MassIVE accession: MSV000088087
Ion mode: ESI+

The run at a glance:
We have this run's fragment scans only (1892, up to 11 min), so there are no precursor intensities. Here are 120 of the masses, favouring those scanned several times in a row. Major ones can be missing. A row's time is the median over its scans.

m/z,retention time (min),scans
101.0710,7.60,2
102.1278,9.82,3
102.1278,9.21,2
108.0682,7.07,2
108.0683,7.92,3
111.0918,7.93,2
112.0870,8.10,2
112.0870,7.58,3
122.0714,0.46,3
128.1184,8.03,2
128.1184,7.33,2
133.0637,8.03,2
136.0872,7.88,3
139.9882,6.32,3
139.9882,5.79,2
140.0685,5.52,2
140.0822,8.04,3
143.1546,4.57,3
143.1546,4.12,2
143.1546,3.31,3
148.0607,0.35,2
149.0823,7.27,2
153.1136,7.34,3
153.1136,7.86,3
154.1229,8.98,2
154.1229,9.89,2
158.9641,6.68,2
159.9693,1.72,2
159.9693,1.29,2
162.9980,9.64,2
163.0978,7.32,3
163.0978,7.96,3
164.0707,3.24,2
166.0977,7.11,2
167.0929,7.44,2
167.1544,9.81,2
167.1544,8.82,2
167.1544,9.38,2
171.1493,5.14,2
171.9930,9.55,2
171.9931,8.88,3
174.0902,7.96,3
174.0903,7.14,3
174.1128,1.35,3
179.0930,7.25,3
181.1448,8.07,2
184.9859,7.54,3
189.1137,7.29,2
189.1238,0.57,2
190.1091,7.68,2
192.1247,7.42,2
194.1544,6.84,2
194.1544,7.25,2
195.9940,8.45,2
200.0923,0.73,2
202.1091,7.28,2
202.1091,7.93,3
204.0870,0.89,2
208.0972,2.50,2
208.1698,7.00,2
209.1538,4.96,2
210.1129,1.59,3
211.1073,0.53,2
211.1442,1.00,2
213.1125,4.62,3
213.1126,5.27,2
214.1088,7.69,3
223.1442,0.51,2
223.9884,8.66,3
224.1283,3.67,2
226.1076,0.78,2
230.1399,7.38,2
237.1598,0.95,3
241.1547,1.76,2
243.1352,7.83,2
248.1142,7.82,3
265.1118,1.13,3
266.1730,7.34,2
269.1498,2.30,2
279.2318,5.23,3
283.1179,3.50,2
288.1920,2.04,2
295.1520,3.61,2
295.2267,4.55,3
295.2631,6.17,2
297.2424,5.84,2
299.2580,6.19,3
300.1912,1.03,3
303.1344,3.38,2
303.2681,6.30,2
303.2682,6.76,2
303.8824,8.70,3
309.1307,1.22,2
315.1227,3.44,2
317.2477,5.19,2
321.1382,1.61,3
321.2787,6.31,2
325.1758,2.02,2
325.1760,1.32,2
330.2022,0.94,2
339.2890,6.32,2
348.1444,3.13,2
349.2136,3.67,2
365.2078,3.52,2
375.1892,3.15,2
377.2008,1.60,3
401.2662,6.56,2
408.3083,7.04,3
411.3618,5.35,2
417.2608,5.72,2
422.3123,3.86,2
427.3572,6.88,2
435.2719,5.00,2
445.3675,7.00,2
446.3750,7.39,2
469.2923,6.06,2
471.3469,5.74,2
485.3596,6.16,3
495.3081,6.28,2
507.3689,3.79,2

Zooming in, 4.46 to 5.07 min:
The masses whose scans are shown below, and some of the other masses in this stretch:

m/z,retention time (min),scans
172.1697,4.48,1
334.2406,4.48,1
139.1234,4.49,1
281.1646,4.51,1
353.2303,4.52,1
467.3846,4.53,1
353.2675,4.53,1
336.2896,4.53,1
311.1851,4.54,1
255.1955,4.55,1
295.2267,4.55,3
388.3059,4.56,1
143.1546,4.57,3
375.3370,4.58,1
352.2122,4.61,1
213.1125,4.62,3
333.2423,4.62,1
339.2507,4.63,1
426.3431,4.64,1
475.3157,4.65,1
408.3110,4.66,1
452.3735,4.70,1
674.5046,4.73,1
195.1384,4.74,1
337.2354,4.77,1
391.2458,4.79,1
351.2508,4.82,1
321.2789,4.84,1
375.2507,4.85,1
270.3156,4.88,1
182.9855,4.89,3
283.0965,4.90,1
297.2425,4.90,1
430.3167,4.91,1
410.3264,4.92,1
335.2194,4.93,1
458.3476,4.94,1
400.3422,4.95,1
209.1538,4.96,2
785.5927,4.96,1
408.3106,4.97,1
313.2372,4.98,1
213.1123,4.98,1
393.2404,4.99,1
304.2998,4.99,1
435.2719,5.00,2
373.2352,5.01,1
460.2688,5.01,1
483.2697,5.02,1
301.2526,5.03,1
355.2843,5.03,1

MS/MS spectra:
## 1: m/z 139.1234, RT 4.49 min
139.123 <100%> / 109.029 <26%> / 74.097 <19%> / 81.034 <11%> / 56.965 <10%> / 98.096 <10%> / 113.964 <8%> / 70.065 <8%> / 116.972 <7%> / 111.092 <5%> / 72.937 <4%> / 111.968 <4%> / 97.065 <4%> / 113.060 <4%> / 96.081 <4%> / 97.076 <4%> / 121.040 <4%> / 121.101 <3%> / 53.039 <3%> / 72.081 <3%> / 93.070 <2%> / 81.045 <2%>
Best ion formula, uncertain: C8H15N2+. The call may need more than this one scan.

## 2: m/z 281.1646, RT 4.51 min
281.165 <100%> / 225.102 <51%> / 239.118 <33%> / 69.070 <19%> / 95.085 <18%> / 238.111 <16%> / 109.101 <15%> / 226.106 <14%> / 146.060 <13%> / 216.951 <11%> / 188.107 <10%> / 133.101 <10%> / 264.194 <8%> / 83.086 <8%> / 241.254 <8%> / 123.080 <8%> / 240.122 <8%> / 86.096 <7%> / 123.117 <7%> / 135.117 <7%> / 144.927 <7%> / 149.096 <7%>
Best ion formula, uncertain: C18H21N2O+. Estimated probability 0.62.
Annotated peaks:
- 281.165 = C18H21N2O+ (precursor)
- 239.118 = C15H15N2O+ (loss of C3H6)
- 238.111 = C15H14N2O+•
- 225.102 = C14H13N2O+ (loss of C4H8)
- 188.107 = C12H14NO+ (loss of C6H7N)
- 149.096 = C10H13O+
- 146.060 = C9H8NO+
- 135.117 = C10H15+
- 133.101 = C10H13+
- 123.117 = C9H15+
- 123.080 = C8H11O+
- 109.101 = C8H13+
- 95.085 = C7H11+
- 86.096 = C5H12N+
- 83.086 = C6H11+
- 69.070 = C5H9+

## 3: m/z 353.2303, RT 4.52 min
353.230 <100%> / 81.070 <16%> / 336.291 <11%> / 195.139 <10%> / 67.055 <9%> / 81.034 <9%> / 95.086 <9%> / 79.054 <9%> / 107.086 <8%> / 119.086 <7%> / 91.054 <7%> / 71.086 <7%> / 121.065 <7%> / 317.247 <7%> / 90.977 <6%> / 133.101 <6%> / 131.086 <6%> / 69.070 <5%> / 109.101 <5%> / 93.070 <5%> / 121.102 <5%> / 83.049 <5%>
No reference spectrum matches. No formula scored well. Small ions: 133.101 C10H13+, 131.086 C10H11+, 121.102 C9H13+, 121.065 C8H9O+, 119.086 C9H11+, 109.101 C8H13+, 107.086 C8H11+, 95.086 C7H11+, 93.070 C7H9+, 91.054 C7H7+, 83.049 C5H7O+, 81.070 C6H9+, 81.034 C5H5O+, 79.054 C6H7+, 71.086 C5H11+, 69.070 C5H9+, 67.055 C5H7+.

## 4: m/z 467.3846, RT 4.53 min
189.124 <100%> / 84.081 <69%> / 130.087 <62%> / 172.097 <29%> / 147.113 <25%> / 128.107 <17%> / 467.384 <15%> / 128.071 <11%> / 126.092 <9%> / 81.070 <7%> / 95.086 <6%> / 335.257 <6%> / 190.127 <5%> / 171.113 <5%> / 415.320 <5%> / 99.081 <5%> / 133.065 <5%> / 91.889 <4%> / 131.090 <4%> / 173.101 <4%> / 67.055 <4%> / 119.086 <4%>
Ion C27H51N2O4+, likely [M+H]+ of C27H50N2O4; structure open. Estimated probability 0.88. Class: Carboxylic acids and derivatives.
Annotated peaks:
- 467.384 = C27H51N2O4+ (precursor)
- 189.124 = C8H17N2O3+
- 172.097 = C8H14NO3+
- 171.113 = C8H15N2O2+
- 147.113 = C6H15N2O2+
- 133.065 = C9H9O+
- 130.087 = C6H12NO2+
- 128.107 = C7H14NO+
- 128.071 = C6H10NO2+
- 126.092 = C7H12NO+
- 99.081 = C6H11O+
- 95.086 = C7H11+
- 84.081 = C5H10N+
- 81.070 = C6H9+

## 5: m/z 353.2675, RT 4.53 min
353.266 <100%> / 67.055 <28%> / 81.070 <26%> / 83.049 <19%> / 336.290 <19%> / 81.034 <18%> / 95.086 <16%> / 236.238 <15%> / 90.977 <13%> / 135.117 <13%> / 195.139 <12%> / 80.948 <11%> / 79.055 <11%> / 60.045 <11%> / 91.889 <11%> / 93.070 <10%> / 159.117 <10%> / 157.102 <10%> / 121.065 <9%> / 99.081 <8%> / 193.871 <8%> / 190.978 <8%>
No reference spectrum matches. No formula scored well. Small ions: 135.117 C10H15+, 121.065 C8H9O+, 99.081 C6H11O+, 95.086 C7H11+, 93.070 C7H9+, 83.049 C5H7O+, 81.070 C6H9+, 81.034 C5H5O+, 79.055 C6H7+, 67.055 C5H7+, 60.045 C2H6NO+.

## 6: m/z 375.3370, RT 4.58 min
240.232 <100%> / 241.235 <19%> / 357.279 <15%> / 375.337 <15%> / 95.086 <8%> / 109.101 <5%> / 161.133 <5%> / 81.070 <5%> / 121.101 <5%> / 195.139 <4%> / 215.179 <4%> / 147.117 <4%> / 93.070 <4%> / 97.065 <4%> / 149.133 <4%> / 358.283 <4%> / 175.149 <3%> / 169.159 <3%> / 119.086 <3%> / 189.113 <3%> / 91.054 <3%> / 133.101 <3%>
[M]+ of C24H43N2O; a weak lead is benzyl-[3-(dodecanoylamino)propyl]-dimethylazanium, CCCCCCCCCCCC(=O)NCCC[N+](C)(C)Cc1ccccc1 or something close to it. Estimated probability 0.67. Class: Benzene and substituted derivatives.
Annotated peaks:
- 375.337 = C24H43N2O+ (precursor)
- 240.232 = C15H30NO+
- 215.179 = C16H23+
- 161.133 = C12H17+
- 121.101 = C9H13+
- 109.101 = C8H13+
- 95.086 = C7H11+
- 81.070 = C6H9+

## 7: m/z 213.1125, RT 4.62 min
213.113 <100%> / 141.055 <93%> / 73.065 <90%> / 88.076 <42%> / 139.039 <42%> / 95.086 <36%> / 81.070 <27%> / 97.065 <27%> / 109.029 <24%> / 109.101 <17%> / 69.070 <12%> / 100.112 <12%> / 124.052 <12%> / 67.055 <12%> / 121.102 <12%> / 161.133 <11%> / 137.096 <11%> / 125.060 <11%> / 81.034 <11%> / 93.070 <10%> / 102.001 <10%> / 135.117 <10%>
Ion C11H17O4+, likely [M+H]+ of C11H16O4; structure open. Estimated probability 0.72.
Annotated peaks:
- 213.113 = C11H17O4+ (precursor)
- 141.055 = C7H9O3+ (loss of C4H8O)
- 139.039 = C7H7O3+ (loss of C4H10O)
- 137.096 = C9H13O+ (loss of C2H4O3)
- 135.117 = C10H15+ (loss of CH2O4)
- 125.060 = C7H9O2+ (loss of C4H8O2)
- 124.052 = C7H8O2+•
- 121.102 = C9H13+ (loss of C2H4O4)
- 109.101 = C8H13+
- 109.029 = C6H5O2+
- 97.065 = C6H9O+
- 95.086 = C7H11+
- 93.070 = C7H9+
- 81.070 = C6H9+
- 81.034 = C5H5O+
- 73.065 = C4H9O+
- 69.070 = C5H9+
- 67.055 = C5H7+

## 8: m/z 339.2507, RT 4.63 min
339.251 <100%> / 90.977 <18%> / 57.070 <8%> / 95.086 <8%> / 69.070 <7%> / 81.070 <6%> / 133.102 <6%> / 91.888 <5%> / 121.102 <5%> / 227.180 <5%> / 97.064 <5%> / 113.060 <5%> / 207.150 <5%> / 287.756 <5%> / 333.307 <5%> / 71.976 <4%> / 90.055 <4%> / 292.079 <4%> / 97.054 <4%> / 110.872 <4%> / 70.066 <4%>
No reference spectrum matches. No formula scored well. Small ions: 121.102 C9H13+, 113.060 C6H9O2+, 97.064 C6H9O+, 95.086 C7H11+, 90.055 C3H8NO2+, 81.070 C6H9+, 70.066 C4H8N+, 69.070 C5H9+, 57.070 C4H9+.

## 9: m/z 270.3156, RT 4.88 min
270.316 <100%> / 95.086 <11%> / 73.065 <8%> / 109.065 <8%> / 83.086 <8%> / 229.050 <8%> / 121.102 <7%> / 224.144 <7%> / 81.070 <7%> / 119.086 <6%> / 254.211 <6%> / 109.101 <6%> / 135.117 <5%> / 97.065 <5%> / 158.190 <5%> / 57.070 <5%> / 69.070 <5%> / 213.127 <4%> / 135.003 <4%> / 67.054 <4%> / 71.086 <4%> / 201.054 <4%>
Best ion formula, uncertain: C18H40N+.

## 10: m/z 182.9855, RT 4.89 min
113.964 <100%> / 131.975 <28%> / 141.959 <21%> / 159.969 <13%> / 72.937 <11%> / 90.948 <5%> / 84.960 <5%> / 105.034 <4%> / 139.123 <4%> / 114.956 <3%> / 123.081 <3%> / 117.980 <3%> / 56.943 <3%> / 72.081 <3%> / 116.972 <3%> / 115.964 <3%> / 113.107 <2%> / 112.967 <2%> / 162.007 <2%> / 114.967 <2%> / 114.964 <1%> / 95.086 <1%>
Likely inorganic or metal-containing ion. Estimated probability 0.80.

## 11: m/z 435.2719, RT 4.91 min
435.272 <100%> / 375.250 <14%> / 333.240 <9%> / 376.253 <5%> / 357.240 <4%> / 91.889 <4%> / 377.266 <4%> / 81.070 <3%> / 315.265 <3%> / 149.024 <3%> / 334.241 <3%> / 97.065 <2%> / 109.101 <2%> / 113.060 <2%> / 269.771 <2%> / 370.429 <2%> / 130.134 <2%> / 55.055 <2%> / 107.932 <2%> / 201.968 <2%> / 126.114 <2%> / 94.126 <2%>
Best ion formula, uncertain: C23H40NaO6+. Estimated probability 0.88.
Chance of each structure for C23H40O6 [M+Na]+:
- COC1CCC(C)(OC(C)=O)C2OC(CC1(C)O)C1C2C(C(C)C)CCC1(C)O (15%)
- not listed (85%)
Annotated peaks:
- 435.272 = C23H40NaO6+ (precursor)
- 377.266 = C21H38NaO4+ (loss of C2H2O2)
- 375.250 = C21H36NaO4+ (loss of C2H4O2)
- 357.240 = C21H34NaO3+ (loss of C2H6O3)
- 333.240 = C19H34NaO3+
- 149.024 = C8H5O3+
- 113.060 = C6H9O2+
- 109.101 = C8H13+
- 97.065 = C6H9O+
- 81.070 = C6H9+
- 55.055 = C4H7+

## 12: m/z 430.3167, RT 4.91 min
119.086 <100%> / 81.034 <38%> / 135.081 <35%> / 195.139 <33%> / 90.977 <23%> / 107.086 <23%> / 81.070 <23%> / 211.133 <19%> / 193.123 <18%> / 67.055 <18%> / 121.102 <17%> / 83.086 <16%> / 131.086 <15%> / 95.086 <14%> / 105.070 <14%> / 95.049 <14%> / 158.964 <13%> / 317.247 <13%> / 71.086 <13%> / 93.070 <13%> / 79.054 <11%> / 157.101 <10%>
Best ion formula, uncertain: C23H44NO6+. Estimated probability 0.63.
Annotated peaks:
- 211.133 = C12H19O3+
- 195.139 = C12H19O2+
- 193.123 = C12H17O2+
- 157.101 = C12H13+
- 135.081 = C9H11O+
- 131.086 = C10H11+
- 121.102 = C9H13+
- 119.086 = C9H11+
- 107.086 = C8H11+
- 105.070 = C8H9+
- 95.086 = C7H11+
- 95.049 = C6H7O+
- 93.070 = C7H9+
- 83.086 = C6H11+
- 81.070 = C6H9+
- 81.034 = C5H5O+
- 79.054 = C6H7+
- 71.086 = C5H11+
- 67.055 = C5H7+

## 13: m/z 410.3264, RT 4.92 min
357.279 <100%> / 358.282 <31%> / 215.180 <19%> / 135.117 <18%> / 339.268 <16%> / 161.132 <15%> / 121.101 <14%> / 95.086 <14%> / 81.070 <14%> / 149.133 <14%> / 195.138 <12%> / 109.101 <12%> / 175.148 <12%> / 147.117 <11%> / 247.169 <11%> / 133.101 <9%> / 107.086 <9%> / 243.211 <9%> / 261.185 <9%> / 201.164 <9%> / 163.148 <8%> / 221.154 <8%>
[M+NH4]+ of C24H40O4; probably Deoxycholic acid, CC(CCC(=O)O)C1CCC2C3CCC4CC(O)CCC4(C)C3CC(O)C12C or a near isomer. Estimated probability 0.85. Class: Steroids and steroid derivatives.
Chance of each structure for C24H40O4 [M+NH4]+:
- Deoxycholic acid, CC(CCC(=O)O)C1CCC2C3CCC4CC(O)CCC4(C)C3CC(O)C12C (41%)
- Hyodeoxycholic acid, CC(CCC(=O)O)C1CCC2C3CC(O)C4CC(O)CCC4(C)C3CCC12C (8%)
- ChenoDeoxyCholic acid, CC(CCC(=O)O)C1CCC2C3C(O)CC4CC(O)CCC4(C)C3CCC12C (8%)
- CC(CCC(=O)O)C1CCC2C3CCC4CC(O)CCC4(C)C3C(O)CC12C (4%)
- 11beta,12beta-Dihydroxy-5beta-cholan-24-oic Acid, CC(CCC(=O)O)C1CCC2C3CCC4CCCCC4(C)C3C(O)C(O)C12C (4%)
- not listed (35%)
Annotated peaks:
- 357.279 = C24H37O2+ (loss of 2 H2O + NH3)
- 339.268 = C24H35O+
- 221.154 = C14H21O2+
- 215.180 = C16H23+
- 201.164 = C15H21+
- 195.138 = C12H19O2+
- 175.148 = C13H19+
- 163.148 = C12H19+
- 161.132 = C12H17+
- 149.133 = C11H17+
- 147.117 = C11H15+
- 135.117 = C10H15+
- 133.101 = C10H13+
- 121.101 = C9H13+
- 109.101 = C8H13+
- 107.086 = C8H11+
- 95.086 = C7H11+
- 81.070 = C6H9+

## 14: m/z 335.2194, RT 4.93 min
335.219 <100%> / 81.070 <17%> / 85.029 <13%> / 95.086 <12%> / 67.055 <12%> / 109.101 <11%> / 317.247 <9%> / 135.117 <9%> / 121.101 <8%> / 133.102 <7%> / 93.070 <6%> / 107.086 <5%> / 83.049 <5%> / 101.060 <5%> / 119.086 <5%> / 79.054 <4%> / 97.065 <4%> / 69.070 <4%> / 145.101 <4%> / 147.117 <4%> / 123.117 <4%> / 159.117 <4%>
Ion C18H32NaO4+, likely [M+Na]+ of C18H32O4; structure open. Estimated probability 0.83.
Annotated peaks:
- 335.219 = C18H32NaO4+ (precursor)
- 159.117 = C12H15+
- 147.117 = C11H15+
- 145.101 = C11H13+
- 135.117 = C10H15+
- 133.102 = C10H13+
- 123.117 = C9H15+
- 121.101 = C9H13+
- 119.086 = C9H11+
- 109.101 = C8H13+
- 107.086 = C8H11+
- 101.060 = C5H9O2+
- 97.065 = C6H9O+
- 95.086 = C7H11+
- 93.070 = C7H9+
- 85.029 = C4H5O2+
- 83.049 = C5H7O+
- 81.070 = C6H9+
- 79.054 = C6H7+
- 69.070 = C5H9+
- 67.055 = C5H7+

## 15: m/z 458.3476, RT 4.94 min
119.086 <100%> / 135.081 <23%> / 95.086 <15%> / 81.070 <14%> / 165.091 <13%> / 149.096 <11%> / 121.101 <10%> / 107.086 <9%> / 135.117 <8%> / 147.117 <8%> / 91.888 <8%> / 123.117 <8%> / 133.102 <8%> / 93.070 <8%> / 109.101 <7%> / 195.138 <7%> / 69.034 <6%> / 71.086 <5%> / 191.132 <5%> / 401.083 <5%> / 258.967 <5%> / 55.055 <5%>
Ion C25H48NO6+, likely [M+NH4]+ of C25H44O6; structure open. The call may need more than this one scan. Estimated probability 0.70.
Chance of each structure for C25H44O6 [M+NH4]+:
- CCCCCCC(C)(C)c1ccc(OCCOCCOCCOCCOCCO)cc1 (14%)
- CCCCCCCCCc1ccc(OCCOCCOCCOCCOCCO)cc1 (11%)
- not listed (75%)
Annotated peaks:
- 195.138 = C12H19O2+
- 165.091 = C10H13O2+
- 149.096 = C10H13O+
- 147.117 = C11H15+
- 135.117 = C10H15+
- 135.081 = C9H11O+
- 133.102 = C10H13+
- 123.117 = C9H15+
- 121.101 = C9H13+
- 119.086 = C9H11+
- 109.101 = C8H13+
- 107.086 = C8H11+
- 95.086 = C7H11+
- 93.070 = C7H9+
- 81.070 = C6H9+
- 71.086 = C5H11+
- 69.034 = C4H5O+
- 55.055 = C4H7+

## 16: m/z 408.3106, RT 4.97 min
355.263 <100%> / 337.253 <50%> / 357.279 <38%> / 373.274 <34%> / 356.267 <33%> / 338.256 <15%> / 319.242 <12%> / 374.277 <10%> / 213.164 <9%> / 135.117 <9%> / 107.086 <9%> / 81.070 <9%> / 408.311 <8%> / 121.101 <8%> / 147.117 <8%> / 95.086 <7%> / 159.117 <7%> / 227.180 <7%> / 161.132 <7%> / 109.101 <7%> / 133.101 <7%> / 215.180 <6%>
[M+NH4]+ of C24H38O4; a weak lead is 7alpha-hydroxy-3-oxo-5beta-cholan-24-oate, CC(CCC(=O)O)C1CCC2C3C(O)CC4CC(=O)CCC4(C)C3CCC12C or something close to it. Estimated probability 0.69. Class: Steroids and steroid derivatives.
Chance of each structure for C24H38O4 [M+NH4]+:
- 7alpha-hydroxy-3-oxo-5beta-cholan-24-oate, CC(CCC(=O)O)C1CCC2C3C(O)CC4CC(=O)CCC4(C)C3CCC12C (42%)
- 12alpha-hydroxy-3-oxo-5beta-cholan-24-oate, CC(CCC(=O)O)C1CCC2C3CCC4CC(=O)CCC4(C)C3CC(O)C12C (24%)
- 3beta-Hydroxy-11-oxo-5beta-cholan-24-oic Acid, CC(CCC(=O)O)C1CCC2C3CCC4CC(O)CCC4(C)C3C(=O)CC12C (6%)
- CC(CCC(=O)O)C1CCC2C3CC(=O)C4CC(O)CCC4(C)C3CCC12C (5%)
- not listed (23%)
Annotated peaks:
- 408.311 = C24H42NO4+ (precursor)
- 373.274 = C24H37O3+ (loss of H2O + NH3)
- 355.263 = C24H35O2+ (loss of 2 H2O + NH3)
- 337.253 = C24H33O+
- 319.242 = C24H31+
- 215.180 = C16H23+
- 213.164 = C16H21+
- 161.132 = C12H17+
- 159.117 = C12H15+
- 147.117 = C11H15+
- 135.117 = C10H15+
- 133.101 = C10H13+
- 121.101 = C9H13+
- 109.101 = C8H13+
- 107.086 = C8H11+
- 95.086 = C7H11+
- 81.070 = C6H9+

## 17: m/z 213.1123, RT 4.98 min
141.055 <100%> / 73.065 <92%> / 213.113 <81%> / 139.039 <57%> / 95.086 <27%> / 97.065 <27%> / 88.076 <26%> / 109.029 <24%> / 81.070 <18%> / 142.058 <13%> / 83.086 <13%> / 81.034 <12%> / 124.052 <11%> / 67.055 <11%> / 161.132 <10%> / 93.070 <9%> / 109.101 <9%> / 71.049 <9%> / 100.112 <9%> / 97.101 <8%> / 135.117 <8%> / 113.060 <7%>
Ion C11H17O4+, likely [M+H]+ of C11H16O4; structure open. Estimated probability 0.71.
Annotated peaks:
- 213.113 = C11H17O4+ (precursor)
- 141.055 = C7H9O3+ (loss of C4H8O)
- 139.039 = C7H7O3+ (loss of C4H10O)
- 135.117 = C10H15+ (loss of CH2O4)
- 124.052 = C7H8O2+•
- 113.060 = C6H9O2+
- 109.101 = C8H13+
- 109.029 = C6H5O2+
- 97.101 = C7H13+
- 97.065 = C6H9O+
- 95.086 = C7H11+
- 93.070 = C7H9+
- 83.086 = C6H11+
- 81.070 = C6H9+
- 81.034 = C5H5O+
- 73.065 = C4H9O+
- 71.049 = C4H7O+
- 67.055 = C5H7+

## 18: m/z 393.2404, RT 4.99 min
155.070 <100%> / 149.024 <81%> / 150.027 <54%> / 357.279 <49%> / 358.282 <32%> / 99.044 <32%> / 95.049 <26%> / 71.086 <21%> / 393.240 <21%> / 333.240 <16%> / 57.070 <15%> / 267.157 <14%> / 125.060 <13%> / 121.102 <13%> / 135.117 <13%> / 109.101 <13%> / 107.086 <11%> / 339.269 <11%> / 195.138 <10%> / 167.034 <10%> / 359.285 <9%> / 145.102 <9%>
Best ion formula, uncertain: C21H38KO4+. This ion alone may not settle the call.

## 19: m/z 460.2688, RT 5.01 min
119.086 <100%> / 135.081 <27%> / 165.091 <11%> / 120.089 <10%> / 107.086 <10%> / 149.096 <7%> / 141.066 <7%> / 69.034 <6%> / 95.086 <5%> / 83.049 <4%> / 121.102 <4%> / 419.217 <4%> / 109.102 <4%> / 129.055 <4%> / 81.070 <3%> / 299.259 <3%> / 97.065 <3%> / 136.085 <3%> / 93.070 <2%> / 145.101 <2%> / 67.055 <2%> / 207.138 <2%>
Best ion formula, uncertain: C26H38NO6+. A better scan would help confirm this. Estimated probability 0.82.
Annotated peaks:
- 165.091 = C10H13O2+
- 149.096 = C10H13O+
- 135.081 = C9H11O+
- 121.102 = C9H13+
- 119.086 = C9H11+
- 107.086 = C8H11+
- 95.086 = C7H11+
- 83.049 = C5H7O+
- 69.034 = C4H5O+

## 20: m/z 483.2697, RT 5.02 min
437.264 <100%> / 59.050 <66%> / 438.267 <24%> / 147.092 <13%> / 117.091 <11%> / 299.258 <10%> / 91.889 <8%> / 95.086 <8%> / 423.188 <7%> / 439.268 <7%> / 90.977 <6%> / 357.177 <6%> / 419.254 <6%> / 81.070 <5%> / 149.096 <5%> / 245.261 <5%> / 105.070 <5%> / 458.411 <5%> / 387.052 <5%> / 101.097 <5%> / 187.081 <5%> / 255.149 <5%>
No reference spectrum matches. Ranked ion formulas (unconfirmed): C24H39N2O8+ 0.80. Under C24H39N2O8+: assigned ions: 437.264 C23H37N2O6+, 419.254 C23H35N2O5+, 299.258 C18H35O3+, 255.149 C16H19N2O+, 149.096 C10H13O+, 147.092 C9H11N2+, 117.091 C6H13O2+, 105.070 C8H9+, 101.097 C6H13O+, 95.086 C7H11+, 81.070 C6H9+, 59.050 C3H7O+. Precursor loses CH2O2 to 437.264.

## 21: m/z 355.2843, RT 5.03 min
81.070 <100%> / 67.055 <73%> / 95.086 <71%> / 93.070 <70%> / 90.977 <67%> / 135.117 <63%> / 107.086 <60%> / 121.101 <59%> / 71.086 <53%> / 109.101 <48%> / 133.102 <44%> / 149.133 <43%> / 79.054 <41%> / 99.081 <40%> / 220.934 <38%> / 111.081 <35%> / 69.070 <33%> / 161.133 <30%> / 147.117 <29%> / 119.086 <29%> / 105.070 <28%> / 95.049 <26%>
Ion C21H39O4+, likely [M+H]+ of C21H38O4; structure open. Estimated probability 0.82.
Annotated peaks:
- 161.133 = C12H17+
- 149.133 = C11H17+
- 147.117 = C11H15+
- 135.117 = C10H15+
- 133.102 = C10H13+
- 121.101 = C9H13+
- 119.086 = C9H11+
- 111.081 = C7H11O+
- 109.101 = C8H13+
- 107.086 = C8H11+
- 105.070 = C8H9+
- 99.081 = C6H11O+
- 95.086 = C7H11+
- 95.049 = C6H7O+
- 93.070 = C7H9+
- 81.070 = C6H9+
- 79.054 = C6H7+
- 71.086 = C5H11+
- 69.070 = C5H9+
- 67.055 = C5H7+

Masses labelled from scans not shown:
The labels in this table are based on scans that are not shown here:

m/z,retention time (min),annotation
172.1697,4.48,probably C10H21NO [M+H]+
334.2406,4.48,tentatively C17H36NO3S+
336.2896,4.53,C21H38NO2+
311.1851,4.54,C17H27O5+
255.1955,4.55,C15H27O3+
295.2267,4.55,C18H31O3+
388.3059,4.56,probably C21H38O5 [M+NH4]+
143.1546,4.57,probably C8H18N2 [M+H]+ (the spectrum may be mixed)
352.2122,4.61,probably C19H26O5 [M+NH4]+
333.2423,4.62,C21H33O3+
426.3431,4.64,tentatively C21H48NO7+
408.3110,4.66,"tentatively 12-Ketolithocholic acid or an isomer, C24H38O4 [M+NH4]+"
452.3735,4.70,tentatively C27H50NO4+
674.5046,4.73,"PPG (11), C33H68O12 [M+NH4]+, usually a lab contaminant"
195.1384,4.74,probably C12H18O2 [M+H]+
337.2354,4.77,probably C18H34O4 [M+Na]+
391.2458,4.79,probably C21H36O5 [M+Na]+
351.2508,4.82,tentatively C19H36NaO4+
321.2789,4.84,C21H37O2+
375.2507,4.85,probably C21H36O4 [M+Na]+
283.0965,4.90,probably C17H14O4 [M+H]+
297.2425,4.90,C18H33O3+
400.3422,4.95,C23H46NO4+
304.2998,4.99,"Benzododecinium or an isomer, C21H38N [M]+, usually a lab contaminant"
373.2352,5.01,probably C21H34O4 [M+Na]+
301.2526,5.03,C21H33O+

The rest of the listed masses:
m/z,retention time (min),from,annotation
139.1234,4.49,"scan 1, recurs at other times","tentatively C8H15N2+ (perhaps background, or a peak's tail)"
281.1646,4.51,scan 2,tentatively C18H21N2O+
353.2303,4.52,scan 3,unassigned
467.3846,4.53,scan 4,probably C27H50N2O4 [M+H]+
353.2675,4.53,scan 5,unassigned
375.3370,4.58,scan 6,"tentatively benzyl-[3-(dodecanoylamino)propyl]-dimethylazanium or an isomer, C24H43N2O [M]+, usually a lab contaminant"
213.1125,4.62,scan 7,probably C11H16O4 [M+H]+
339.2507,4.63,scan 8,unassigned
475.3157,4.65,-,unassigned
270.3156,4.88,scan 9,tentatively C18H40N+
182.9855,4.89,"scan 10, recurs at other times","probably an inorganic or metal-containing ion (perhaps background, or a peak's tail)"
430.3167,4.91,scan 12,tentatively C23H44NO6+
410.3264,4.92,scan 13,"likely Deoxycholic acid or an isomer, C24H40O4 [M+NH4]+"
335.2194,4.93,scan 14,probably C18H32O4 [M+Na]+
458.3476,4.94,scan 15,probably C25H44O6 [M+NH4]+
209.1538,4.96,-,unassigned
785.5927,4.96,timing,probably [2M+H]+ of the molecule that gives 410.3264 (likely Deoxycholic acid or an isomer)
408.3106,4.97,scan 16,"tentatively 7alpha-hydroxy-3-oxo-5beta-cholan-24-oate or an isomer, C24H38O4 [M+NH4]+"
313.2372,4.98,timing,probably [M+H]+ of the molecule that gives 335.2194 (C18H32O4)
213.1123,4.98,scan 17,probably C11H16O4 [M+H]+
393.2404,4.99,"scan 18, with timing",probably [M+K]+ of the molecule that gives 355.2843 (C21H38O4)
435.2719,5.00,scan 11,tentatively C23H40NaO6+
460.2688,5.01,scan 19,tentatively C26H38NO6+
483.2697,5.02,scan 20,unassigned
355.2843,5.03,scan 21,probably C21H38O4 [M+H]+

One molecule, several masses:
- At 4.92 min, 2 masses probably come from one molecule, likely Deoxycholic acid or an isomer (C24H40O4): 410.3264 [M+NH4]+ and 785.5927 [2M+H]+.
- At 4.93 min, 2 masses probably come from one molecule, C18H32O4: 335.2194 [M+Na]+ and 313.2372 [M+H]+.
- At 5.03 min, 2 masses probably come from one molecule, C21H38O4: 355.2843 [M+H]+ and 393.2404 [M+K]+.